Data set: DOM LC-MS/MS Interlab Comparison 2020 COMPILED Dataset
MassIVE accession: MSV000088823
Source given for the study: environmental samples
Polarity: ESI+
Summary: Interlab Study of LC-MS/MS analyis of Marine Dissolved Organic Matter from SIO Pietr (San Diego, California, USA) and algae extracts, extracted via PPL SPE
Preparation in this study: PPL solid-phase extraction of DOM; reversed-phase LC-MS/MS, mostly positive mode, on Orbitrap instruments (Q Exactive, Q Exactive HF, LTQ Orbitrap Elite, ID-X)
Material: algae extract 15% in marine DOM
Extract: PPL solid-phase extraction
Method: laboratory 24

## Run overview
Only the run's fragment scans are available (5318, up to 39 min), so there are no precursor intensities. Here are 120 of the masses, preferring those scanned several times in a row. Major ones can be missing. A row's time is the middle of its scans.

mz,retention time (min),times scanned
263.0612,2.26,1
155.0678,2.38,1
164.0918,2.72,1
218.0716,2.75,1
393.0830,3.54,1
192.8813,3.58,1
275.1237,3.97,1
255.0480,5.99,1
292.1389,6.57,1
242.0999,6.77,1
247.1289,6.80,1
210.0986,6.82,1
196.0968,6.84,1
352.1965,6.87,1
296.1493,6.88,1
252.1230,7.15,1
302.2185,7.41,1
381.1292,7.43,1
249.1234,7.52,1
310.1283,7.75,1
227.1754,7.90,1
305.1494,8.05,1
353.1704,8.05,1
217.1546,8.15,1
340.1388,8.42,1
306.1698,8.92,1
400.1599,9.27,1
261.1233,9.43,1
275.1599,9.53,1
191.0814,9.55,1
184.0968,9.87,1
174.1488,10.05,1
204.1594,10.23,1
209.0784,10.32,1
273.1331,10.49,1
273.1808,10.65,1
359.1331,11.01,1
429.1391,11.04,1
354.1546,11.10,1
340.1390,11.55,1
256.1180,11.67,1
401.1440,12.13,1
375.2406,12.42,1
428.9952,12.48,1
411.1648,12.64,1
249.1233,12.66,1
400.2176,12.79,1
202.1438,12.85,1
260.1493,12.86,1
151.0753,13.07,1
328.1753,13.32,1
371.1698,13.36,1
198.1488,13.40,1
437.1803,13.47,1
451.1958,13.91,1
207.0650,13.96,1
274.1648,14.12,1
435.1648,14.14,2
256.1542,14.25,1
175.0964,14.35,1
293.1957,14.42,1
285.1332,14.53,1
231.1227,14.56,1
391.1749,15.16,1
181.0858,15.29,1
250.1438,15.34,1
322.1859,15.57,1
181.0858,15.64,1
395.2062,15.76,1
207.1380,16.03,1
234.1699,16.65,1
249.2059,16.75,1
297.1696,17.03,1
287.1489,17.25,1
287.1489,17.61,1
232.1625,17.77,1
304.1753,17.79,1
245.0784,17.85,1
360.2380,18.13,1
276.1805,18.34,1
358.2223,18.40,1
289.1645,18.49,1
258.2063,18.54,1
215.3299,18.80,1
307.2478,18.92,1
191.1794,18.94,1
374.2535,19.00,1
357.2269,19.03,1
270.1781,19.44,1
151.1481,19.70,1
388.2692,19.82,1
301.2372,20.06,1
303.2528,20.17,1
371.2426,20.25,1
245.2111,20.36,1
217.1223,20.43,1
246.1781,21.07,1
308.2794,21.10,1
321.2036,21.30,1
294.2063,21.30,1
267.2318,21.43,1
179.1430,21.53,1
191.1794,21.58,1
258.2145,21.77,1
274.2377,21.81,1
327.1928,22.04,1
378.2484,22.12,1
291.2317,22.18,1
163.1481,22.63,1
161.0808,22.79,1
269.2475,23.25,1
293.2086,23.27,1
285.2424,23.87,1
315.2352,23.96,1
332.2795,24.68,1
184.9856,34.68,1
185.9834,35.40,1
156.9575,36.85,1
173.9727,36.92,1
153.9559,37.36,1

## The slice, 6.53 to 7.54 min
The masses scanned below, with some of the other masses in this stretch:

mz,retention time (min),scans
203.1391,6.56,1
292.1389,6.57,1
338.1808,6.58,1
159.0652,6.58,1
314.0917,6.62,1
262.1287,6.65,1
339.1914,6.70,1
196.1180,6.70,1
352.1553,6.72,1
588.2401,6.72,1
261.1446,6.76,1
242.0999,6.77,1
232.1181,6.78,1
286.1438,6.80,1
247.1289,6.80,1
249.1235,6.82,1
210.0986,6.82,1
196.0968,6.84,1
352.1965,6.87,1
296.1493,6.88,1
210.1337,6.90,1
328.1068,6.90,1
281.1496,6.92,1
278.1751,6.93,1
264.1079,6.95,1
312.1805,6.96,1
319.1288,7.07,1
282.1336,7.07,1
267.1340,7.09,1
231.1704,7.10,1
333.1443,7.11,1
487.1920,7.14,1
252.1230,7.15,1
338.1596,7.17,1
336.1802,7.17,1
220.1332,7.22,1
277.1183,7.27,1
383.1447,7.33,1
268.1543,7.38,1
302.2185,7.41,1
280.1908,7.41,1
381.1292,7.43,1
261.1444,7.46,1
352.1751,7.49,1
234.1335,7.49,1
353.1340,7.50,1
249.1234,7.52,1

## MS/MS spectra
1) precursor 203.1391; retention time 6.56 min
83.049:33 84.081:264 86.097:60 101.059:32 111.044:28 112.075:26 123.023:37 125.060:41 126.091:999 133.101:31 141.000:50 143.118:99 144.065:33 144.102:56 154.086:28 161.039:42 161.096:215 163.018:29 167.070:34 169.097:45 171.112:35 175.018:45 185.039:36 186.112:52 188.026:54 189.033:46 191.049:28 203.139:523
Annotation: The ion is C9H19N2O3+.
Peak assignments:
- 203.139: C9H19N2O3+ precursor
- 186.112: C9H16NO3+ (NH3 lost)
- 169.097: C8H13N2O2+
- 144.102: C7H14NO2+ (C2H5NO lost)
- 143.118: C7H15N2O+ (C2H4O2 lost)
- 126.091: C7H12NO+ (C2H7NO2 lost)
- 125.060: C7H9O2+
- 86.097: C5H12N+ (C4H7NO3 lost)
- 84.081: C5H10N+ (C4H9NO3 lost)

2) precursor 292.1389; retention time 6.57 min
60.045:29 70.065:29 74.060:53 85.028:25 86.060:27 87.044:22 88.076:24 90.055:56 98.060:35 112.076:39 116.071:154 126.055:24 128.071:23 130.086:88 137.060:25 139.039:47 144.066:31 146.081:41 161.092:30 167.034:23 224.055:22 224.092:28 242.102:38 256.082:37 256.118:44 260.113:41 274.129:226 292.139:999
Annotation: The ion is C12H22NO7+.
Peak assignments:
- 292.139: C12H22NO7+ precursor
- 274.129: C12H20NO6+ (H2O lost)
- 260.113: C11H18NO6+ (CH4O lost)
- 256.118: C12H18NO5+ (2 H2O lost)
- 242.102: C11H16NO5+
- 224.092: C11H14NO4+
- 146.081: C6H12NO3+ (C6H10O4 lost)
- 144.066: C6H10NO3+ (C6H12O4 lost)
- 139.039: C7H7O3+
- 137.060: C8H9O2+
- 130.086: C6H12NO2+ (C6H10O5 lost)
- 128.071: C6H10NO2+ (C6H12O5 lost)
- 126.055: C6H8NO2+ (C6H14O5 lost)
- 116.071: C5H10NO2+ (C7H12O5 lost)
- 112.076: C6H10NO+ (C6H12O6 lost)
- 98.060: C5H8NO+ (C7H14O6 lost)
- 90.055: C3H8NO2+
- 88.076: C4H10NO+
- 87.044: C4H7O2+
- 86.060: C4H8NO+
- 85.028: C4H5O2+
- 74.060: C3H8NO+
- 70.065: C4H8N+
- 60.045: C2H6NO+

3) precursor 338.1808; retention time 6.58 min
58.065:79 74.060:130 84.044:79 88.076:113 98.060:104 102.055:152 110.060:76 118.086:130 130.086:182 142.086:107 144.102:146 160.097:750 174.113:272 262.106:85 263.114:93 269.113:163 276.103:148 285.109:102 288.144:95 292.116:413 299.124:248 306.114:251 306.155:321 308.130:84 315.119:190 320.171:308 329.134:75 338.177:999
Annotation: C14H28NO8+; most likely C14H27NO8 as [M+H]+. No structure assigned.
Peak assignments:
- 338.177: C14H28NO8+ precursor
- 320.171: C14H26NO7+ (H2O lost)
- 306.155: C13H24NO7+ (CH4O lost)
- 288.144: C13H22NO6+
- 174.113: C8H16NO3+ (C6H12O5 lost)
- 160.097: C7H14NO3+ (C7H14O5 lost)
- 144.102: C7H14NO2+ (C7H14O6 lost)
- 142.086: C7H12NO2+ (C7H16O6 lost)
- 130.086: C6H12NO2+
- 118.086: C5H12NO2+
- 110.060: C6H8NO+
- 102.055: C4H8NO2+
- 98.060: C5H8NO+
- 88.076: C4H10NO+
- 84.044: C4H6NO+
- 74.060: C3H8NO+
- 58.065: C3H8N+

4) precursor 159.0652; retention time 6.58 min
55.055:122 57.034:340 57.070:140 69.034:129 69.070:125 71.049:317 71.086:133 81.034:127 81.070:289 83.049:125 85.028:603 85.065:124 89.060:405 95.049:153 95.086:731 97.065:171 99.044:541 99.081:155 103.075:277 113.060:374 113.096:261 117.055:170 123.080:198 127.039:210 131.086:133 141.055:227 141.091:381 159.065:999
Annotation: The ion is best explained as C7H11O4+.
Peak assignments:
- 159.065: C7H11O4+ precursor
- 141.055: C7H9O3+ (H2O lost)
- 127.039: C6H7O3+ (CH4O lost)
- 117.055: C5H9O3+ (C2H2O lost)
- 113.060: C6H9O2+ (CH2O2 lost)
- 103.075: C5H11O2+ (C2O2 lost)
- 99.044: C5H7O2+ (C2H4O2 lost)
- 97.065: C6H9O+ (CH2O3 lost)
- 95.049: C6H7O+ (CH2O2 + H2O lost)
- 89.060: C4H9O2+ (C3H2O2 lost)
- 85.065: C5H9O+ (C2H2O3 lost)
- 85.028: C4H5O2+ (C3H6O2 lost)
- 83.049: C5H7O+ (C2H4O3 lost)
- 81.070: C6H9+ (CH2O4 lost)
- 81.034: C5H5O+ (C2H6O3 lost)
- 71.086: C5H11+ (C2O4 lost)
- 71.049: C4H7O+ (C3H4O3 lost)
- 69.070: C5H9+ (C2H2O4 lost)
- 69.034: C4H5O+ (C3H6O3 lost)
- 57.070: C4H9+ (C3H2O4 lost)
- 57.034: C3H5O+ (C4H6O3 lost)
- 55.055: C4H7+ (C3H4O4 lost)

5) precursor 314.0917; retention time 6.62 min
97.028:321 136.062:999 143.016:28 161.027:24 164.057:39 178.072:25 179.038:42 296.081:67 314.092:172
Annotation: Neutral formula C11H15N5O4S ([M+H]+); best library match 5'-Deoxy-5'-(methylsulfinyl)adenosine, SMILES CS(=O)CC1OC(n2cnc3c(N)ncnc32)C(O)C1O. Class: 5'-deoxyribonucleosides.
Peak assignments:
- 314.092: C11H16N5O4S+ precursor
- 178.072: C7H8N5O+ (C4H8O3S lost)
- 164.057: C6H6N5O+ (C5H10O3S lost)
- 143.016: C6H7O2S+ (C5H9N5O2 lost)
- 136.062: C5H6N5+ protonated adenine
- 97.028: C5H5O2+

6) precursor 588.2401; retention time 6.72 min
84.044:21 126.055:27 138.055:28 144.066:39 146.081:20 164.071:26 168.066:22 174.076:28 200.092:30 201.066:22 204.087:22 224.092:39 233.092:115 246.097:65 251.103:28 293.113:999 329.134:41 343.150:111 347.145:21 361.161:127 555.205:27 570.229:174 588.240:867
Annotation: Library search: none. Ranked ion formulas (unconfirmed): C25H38N3O13+ 0.33. Mass differences fit H2O to 570.229.

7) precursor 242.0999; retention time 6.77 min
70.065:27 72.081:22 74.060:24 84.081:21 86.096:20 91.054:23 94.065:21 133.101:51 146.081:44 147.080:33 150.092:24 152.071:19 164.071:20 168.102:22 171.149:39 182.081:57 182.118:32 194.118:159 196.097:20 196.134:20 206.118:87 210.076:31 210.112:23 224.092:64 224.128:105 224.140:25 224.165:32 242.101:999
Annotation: The ion is C9H17NNaO5+. This ion alone may not settle the call.

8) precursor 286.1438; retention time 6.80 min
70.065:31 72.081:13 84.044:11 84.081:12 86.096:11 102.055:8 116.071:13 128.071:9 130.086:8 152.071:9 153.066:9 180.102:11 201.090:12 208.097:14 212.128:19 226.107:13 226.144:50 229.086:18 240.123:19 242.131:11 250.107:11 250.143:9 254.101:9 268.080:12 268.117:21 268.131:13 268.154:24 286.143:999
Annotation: C17H20NO3+; most likely C17H19NO3 as [M+H]+. No structure assigned.

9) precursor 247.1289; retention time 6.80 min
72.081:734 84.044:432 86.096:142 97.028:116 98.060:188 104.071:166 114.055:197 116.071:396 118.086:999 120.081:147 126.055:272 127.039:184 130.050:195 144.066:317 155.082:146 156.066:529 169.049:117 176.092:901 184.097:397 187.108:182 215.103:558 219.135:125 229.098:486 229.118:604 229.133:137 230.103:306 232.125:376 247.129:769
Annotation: C10H19N2O5+; most likely C10H18N2O5 as [M+H]+. No structure assigned.
Candidates for C10H18N2O5 [M+H]+, with the chance of each:
- gamma-glutamylvaline, CC(C)C(NC(=O)CCC(N)C(=O)O)C(=O)O: 15%
- other: 85%
Peak assignments:
- 247.129: C10H19N2O5+ precursor
- 230.103: C10H16NO5+ (NH3 lost)
- 229.118: C10H17N2O4+ (H2O lost)
- 219.135: C9H19N2O4+ (CO lost)
- 215.103: C9H15N2O4+ (CH4O lost)
- 187.108: C8H15N2O3+ (C2H4O2 lost)
- 184.097: C9H14NO3+ (CH5NO2 lost)
- 176.092: C7H14NO4+ (C3H5NO lost)
- 169.049: C8H9O4+
- 156.066: C7H10NO3+ (C3H9NO2 lost)
- 155.082: C7H11N2O2+ (C3H8O3 lost)
- 144.066: C6H10NO3+ (C4H9NO2 lost)
- 130.050: C5H8NO3+ (C5H11NO2 lost)
- 127.039: C6H7O3+ (C4H12N2O2 lost)
- 126.055: C6H8NO2+ (C4H11NO3 lost)
- 120.081: C8H10N+
- 118.086: C5H12NO2+ (C5H7NO3 lost)
- 116.071: C5H10NO2+ (C5H9NO3 lost)
- 114.055: C5H8NO2+ (C5H11NO3 lost)
- 104.071: C4H10NO2+ (C6H9NO3 lost)
- 98.060: C5H8NO+ (C5H11NO4 lost)
- 97.028: C5H5O2+ (C5H14N2O3 lost)
- 86.096: C5H12N+ (C5H7NO5 lost)
- 84.044: C4H6NO+ (C6H13NO4 lost)
- 72.081: C4H10N+ (C6H9NO5 lost)

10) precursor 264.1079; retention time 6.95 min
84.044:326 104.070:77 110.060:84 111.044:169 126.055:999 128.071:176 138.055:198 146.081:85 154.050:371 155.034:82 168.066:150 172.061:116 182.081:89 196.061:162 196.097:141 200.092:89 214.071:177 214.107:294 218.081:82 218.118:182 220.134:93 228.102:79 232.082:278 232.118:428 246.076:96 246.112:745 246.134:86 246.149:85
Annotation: C10H18NO7+; most likely C10H17NO7 as [M+H]+. No structure assigned.
Peak assignments:
- 232.082: C9H14NO6+ (CH4O lost)
- 214.071: C9H12NO5+
- 200.092: C9H14NO4+ (CH2O2 + H2O lost)
- 196.061: C9H10NO4+
- 182.081: C9H12NO3+
- 172.061: C7H10NO4+ (C3H8O3 lost)
- 168.066: C8H10NO3+
- 155.034: C7H7O4+
- 154.050: C7H8NO3+
- 146.081: C6H12NO3+ (C4H6O4 lost)
- 138.055: C7H8NO2+
- 128.071: C6H10NO2+ (C4H8O5 lost)
- 126.055: C6H8NO2+ (C4H10O5 lost)
- 111.044: C6H7O2+ (C4H11NO5 lost)
- 110.060: C6H8NO+ (C4H10O6 lost)
- 104.070: C4H10NO2+ (C6H8O5 lost)
- 84.044: C4H6NO+ (C6H12O6 lost)

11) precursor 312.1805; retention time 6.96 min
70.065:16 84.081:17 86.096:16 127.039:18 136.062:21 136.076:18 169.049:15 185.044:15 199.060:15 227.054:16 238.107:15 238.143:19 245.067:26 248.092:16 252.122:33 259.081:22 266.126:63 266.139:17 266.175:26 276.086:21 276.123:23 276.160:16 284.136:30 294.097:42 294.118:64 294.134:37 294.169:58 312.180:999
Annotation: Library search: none. No formula scored well. Mass differences fit H2O to 294.169, 2 H2O to 276.160, CH2O2 to 266.175, C2H6O to 266.139. Small ions: 169.049 C8H9O4+, 136.076 C8H10NO+, 136.062 C5H6N5+, 127.039 C6H7O3+, 86.096 C5H12N+, 84.081 C5H10N+, 70.065 C4H8N+. Often a marker: 136.076 (tyrosine immonium), 136.062 (protonated adenine), 86.096 (leucine or isoleucine immonium); isomers are possible.

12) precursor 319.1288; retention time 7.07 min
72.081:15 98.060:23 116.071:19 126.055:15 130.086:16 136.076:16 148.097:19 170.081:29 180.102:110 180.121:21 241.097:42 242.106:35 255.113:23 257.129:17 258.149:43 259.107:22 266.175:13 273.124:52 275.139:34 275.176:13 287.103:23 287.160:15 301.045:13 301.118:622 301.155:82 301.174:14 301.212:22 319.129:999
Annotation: The ion is C16H19N2O5+.
Peak assignments:
- 319.129: C16H19N2O5+ precursor
- 301.118: C16H17N2O4+ (H2O lost)
- 275.139: C15H19N2O3+ (CO2 lost)
- 273.124: C15H17N2O3+ (CH2O2 lost)
- 241.097: C14H13N2O2+ (C2H6O3 lost)
- 180.102: C10H14NO2+ (C6H5NO3 lost)
- 170.081: C8H12NO3+ (C8H7NO2 lost)

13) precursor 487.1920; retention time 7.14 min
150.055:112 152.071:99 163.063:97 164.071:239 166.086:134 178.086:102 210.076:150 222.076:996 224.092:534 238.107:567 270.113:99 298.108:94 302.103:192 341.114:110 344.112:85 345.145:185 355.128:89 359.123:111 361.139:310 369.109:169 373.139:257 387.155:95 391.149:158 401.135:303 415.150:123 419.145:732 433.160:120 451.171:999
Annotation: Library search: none. Ranked ion formulas (unconfirmed): C21H31N2O11+ 0.76. If C21H31N2O11+: fragments: 451.171 C21H27N2O9+, 433.160 C21H25N2O8+, 419.145 C20H23N2O8+, 415.150 C21H23N2O7+, 401.135 C20H21N2O7+, 391.149 C19H23N2O7+, 387.155 C20H23N2O6+, 373.139 C19H21N2O6+, 369.109 C19H17N2O6+, 361.139 C18H21N2O6+, 359.123 C18H19N2O6+, 355.128 C19H19N2O5+, 345.145 C18H21N2O5+, 341.114 C18H17N2O5+, 238.107 C12H16NO4+, 224.092 C11H14NO4+, 222.076 C11H12NO4+, 210.076 C10H12NO4+, 178.086 C10H12NO2+, 166.086 C9H12NO2+, 164.071 C9H10NO2+, 152.071 C8H10NO2+, 150.055 C8H8NO2+. Mass differences fit 2 H2O to 451.171, 3 H2O to 433.160.

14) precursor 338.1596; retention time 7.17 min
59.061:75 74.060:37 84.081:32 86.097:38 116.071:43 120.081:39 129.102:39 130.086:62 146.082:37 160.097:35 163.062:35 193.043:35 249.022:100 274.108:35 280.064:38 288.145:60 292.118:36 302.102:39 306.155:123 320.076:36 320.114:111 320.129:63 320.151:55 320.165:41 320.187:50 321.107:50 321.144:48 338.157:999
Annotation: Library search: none. No formula scored well. Mass differences fit C2H6O to 292.118. Small ions: 160.097 C7H14NO3+, 146.082 C6H12NO3+, 130.086 C6H12NO2+, 129.102 C6H13N2O+, 120.081 C8H10N+, 116.071 C5H10NO2+, 86.097 C5H12N+, 84.081 C5H10N+, 74.060 C3H8NO+, 59.061 C2H7N2+. Often a marker: 120.081 (phenylalanine immonium), 86.097 (leucine or isoleucine immonium), 84.081 (lysine or pipecolate immonium); isomers are possible.

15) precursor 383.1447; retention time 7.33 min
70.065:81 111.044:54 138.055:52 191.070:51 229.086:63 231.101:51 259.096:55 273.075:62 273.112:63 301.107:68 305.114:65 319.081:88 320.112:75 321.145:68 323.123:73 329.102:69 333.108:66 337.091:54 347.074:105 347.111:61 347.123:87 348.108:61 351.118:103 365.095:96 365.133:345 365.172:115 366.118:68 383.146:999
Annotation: Ion formula probably C17H23N2O8+.
Peak assignments:
- 383.146: C17H23N2O8+ precursor
- 366.118: C17H20NO8+ (NH3 lost)
- 351.118: C16H19N2O7+ (CH4O lost)
- 348.108: C17H18NO7+ (H2O + NH3 lost)
- 347.123: C17H19N2O6+ (2 H2O lost)
- 337.091: C16H17O8+ (CH6N2 lost)
- 333.108: C16H17N2O6+
- 323.123: C15H19N2O6+ (C2H4O2 lost)
- 321.145: C16H21N2O5+ (CH2O3 lost)
- 320.112: C16H18NO6+ (CH5NO2 lost)
- 319.081: C16H15O7+
- 305.114: C15H17N2O5+ (C2H6O3 lost)
- 273.112: C16H17O4+ (CH6N2O4 lost)
- 273.075: C15H13O5+
- 259.096: C15H15O4+ (C2H8N2O4 lost)
- 231.101: C14H15O3+ (C3H8N2O5 lost)
- 229.086: C14H13O3+ (C3H10N2O5 lost)
- 191.070: C11H11O3+ (C6H12N2O5 lost)
- 138.055: C7H8NO2+
- 111.044: C6H7O2+
- 70.065: C4H8N+

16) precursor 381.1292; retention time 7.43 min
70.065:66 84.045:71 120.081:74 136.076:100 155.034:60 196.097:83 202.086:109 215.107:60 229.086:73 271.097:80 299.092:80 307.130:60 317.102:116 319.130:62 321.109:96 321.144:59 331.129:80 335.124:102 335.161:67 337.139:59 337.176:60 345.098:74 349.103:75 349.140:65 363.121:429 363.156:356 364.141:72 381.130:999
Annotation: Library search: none. No formula scored well. Mass differences fit CH4O to 349.103, CH2O2 to 335.124, C2H4O2 to 321.109, C2H2O3 to 307.130. Small ions: 155.034 C7H7O4+, 136.076 C8H10NO+, 120.081 C8H10N+, 84.045 C4H6NO+, 70.065 C4H8N+. Often a marker: 136.076 (tyrosine immonium), 120.081 (phenylalanine immonium), 84.045 (glutamate or glutamine fragment); isomers are possible.

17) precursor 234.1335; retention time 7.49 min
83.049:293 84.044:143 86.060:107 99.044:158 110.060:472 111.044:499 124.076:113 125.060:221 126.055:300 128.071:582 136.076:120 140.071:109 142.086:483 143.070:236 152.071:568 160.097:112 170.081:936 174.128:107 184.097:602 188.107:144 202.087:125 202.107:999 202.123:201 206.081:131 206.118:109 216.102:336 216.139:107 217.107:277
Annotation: C10H20NO5+; most likely C10H19NO5 as [M+H]+. No structure assigned.
Peak assignments:
- 217.107: C10H17O5+ (NH3 lost)
- 202.107: C9H16NO4+ (CH4O lost)
- 184.097: C9H14NO3+
- 170.081: C8H12NO3+
- 160.097: C7H14NO3+ (C3H6O2 lost)
- 152.071: C8H10NO2+
- 143.070: C7H11O3+ (C3H9NO2 lost)
- 142.086: C7H12NO2+ (C3H8O3 lost)
- 140.071: C7H10NO2+
- 136.076: C8H10NO+
- 128.071: C6H10NO2+ (C4H10O3 lost)
- 126.055: C6H8NO2+
- 125.060: C7H9O2+
- 124.076: C7H10NO+
- 111.044: C6H7O2+
- 110.060: C6H8NO+
- 99.044: C5H7O2+ (C5H13NO3 lost)
- 86.060: C4H8NO+ (C6H12O4 lost)
- 84.044: C4H6NO+ (C6H14O4 lost)
- 83.049: C5H7O+ (C5H13NO4 lost)

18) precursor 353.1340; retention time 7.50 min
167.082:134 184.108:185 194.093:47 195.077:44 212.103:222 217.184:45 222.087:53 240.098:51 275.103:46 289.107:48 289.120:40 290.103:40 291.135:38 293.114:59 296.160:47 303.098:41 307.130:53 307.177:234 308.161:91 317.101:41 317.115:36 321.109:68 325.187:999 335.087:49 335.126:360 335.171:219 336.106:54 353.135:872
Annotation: Ion formula probably C16H21N2O7+. This scan alone may not settle the call.

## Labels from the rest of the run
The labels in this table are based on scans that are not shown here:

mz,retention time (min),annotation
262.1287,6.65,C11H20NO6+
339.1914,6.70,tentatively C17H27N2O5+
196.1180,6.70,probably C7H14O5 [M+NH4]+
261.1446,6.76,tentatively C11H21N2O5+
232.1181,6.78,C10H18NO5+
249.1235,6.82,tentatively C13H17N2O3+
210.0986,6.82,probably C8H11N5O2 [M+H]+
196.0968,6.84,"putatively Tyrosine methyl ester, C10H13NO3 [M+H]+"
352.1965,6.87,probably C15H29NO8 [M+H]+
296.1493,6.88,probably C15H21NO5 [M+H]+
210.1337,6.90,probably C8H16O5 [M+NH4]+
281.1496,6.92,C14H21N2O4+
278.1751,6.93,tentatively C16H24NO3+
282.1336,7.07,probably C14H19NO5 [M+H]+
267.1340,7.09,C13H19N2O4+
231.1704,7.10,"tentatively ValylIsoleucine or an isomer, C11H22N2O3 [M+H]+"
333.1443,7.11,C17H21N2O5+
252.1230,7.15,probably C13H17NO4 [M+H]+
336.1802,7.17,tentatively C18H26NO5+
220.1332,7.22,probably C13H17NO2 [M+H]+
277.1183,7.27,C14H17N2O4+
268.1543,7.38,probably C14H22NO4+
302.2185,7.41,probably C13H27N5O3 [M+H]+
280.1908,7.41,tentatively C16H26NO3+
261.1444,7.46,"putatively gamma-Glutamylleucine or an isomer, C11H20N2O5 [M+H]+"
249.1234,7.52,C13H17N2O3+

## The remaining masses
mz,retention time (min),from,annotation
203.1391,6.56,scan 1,C9H19N2O3+
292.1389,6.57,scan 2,C12H22NO7+
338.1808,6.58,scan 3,probably C14H27NO8 [M+H]+
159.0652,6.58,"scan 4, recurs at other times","C7H11O4+ (perhaps background, or a peak's tail)"
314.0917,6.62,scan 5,"putatively 5'-Deoxy-5'-(methylsulfinyl)adenosine, C11H15N5O4S [M+H]+"
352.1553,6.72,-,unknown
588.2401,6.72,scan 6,unknown
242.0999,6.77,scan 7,probably C9H17NNaO5+
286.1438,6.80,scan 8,probably C17H19NO3 [M+H]+
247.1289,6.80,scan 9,probably C10H18N2O5 [M+H]+
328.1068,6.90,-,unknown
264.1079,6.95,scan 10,probably C10H17NO7 [M+H]+
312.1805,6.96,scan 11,unknown
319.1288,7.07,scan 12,C16H19N2O5+
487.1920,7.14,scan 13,unknown
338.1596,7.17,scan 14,unknown
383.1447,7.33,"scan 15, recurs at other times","tentatively C17H23N2O8+ (perhaps background, or a peak's tail)"
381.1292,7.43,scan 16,unknown
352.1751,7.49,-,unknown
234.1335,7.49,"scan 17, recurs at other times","probably C10H19NO5 [M+H]+ (perhaps background, or a peak's tail)"
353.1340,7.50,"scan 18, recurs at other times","tentatively C16H21N2O7+ (perhaps background, or a peak's tail)"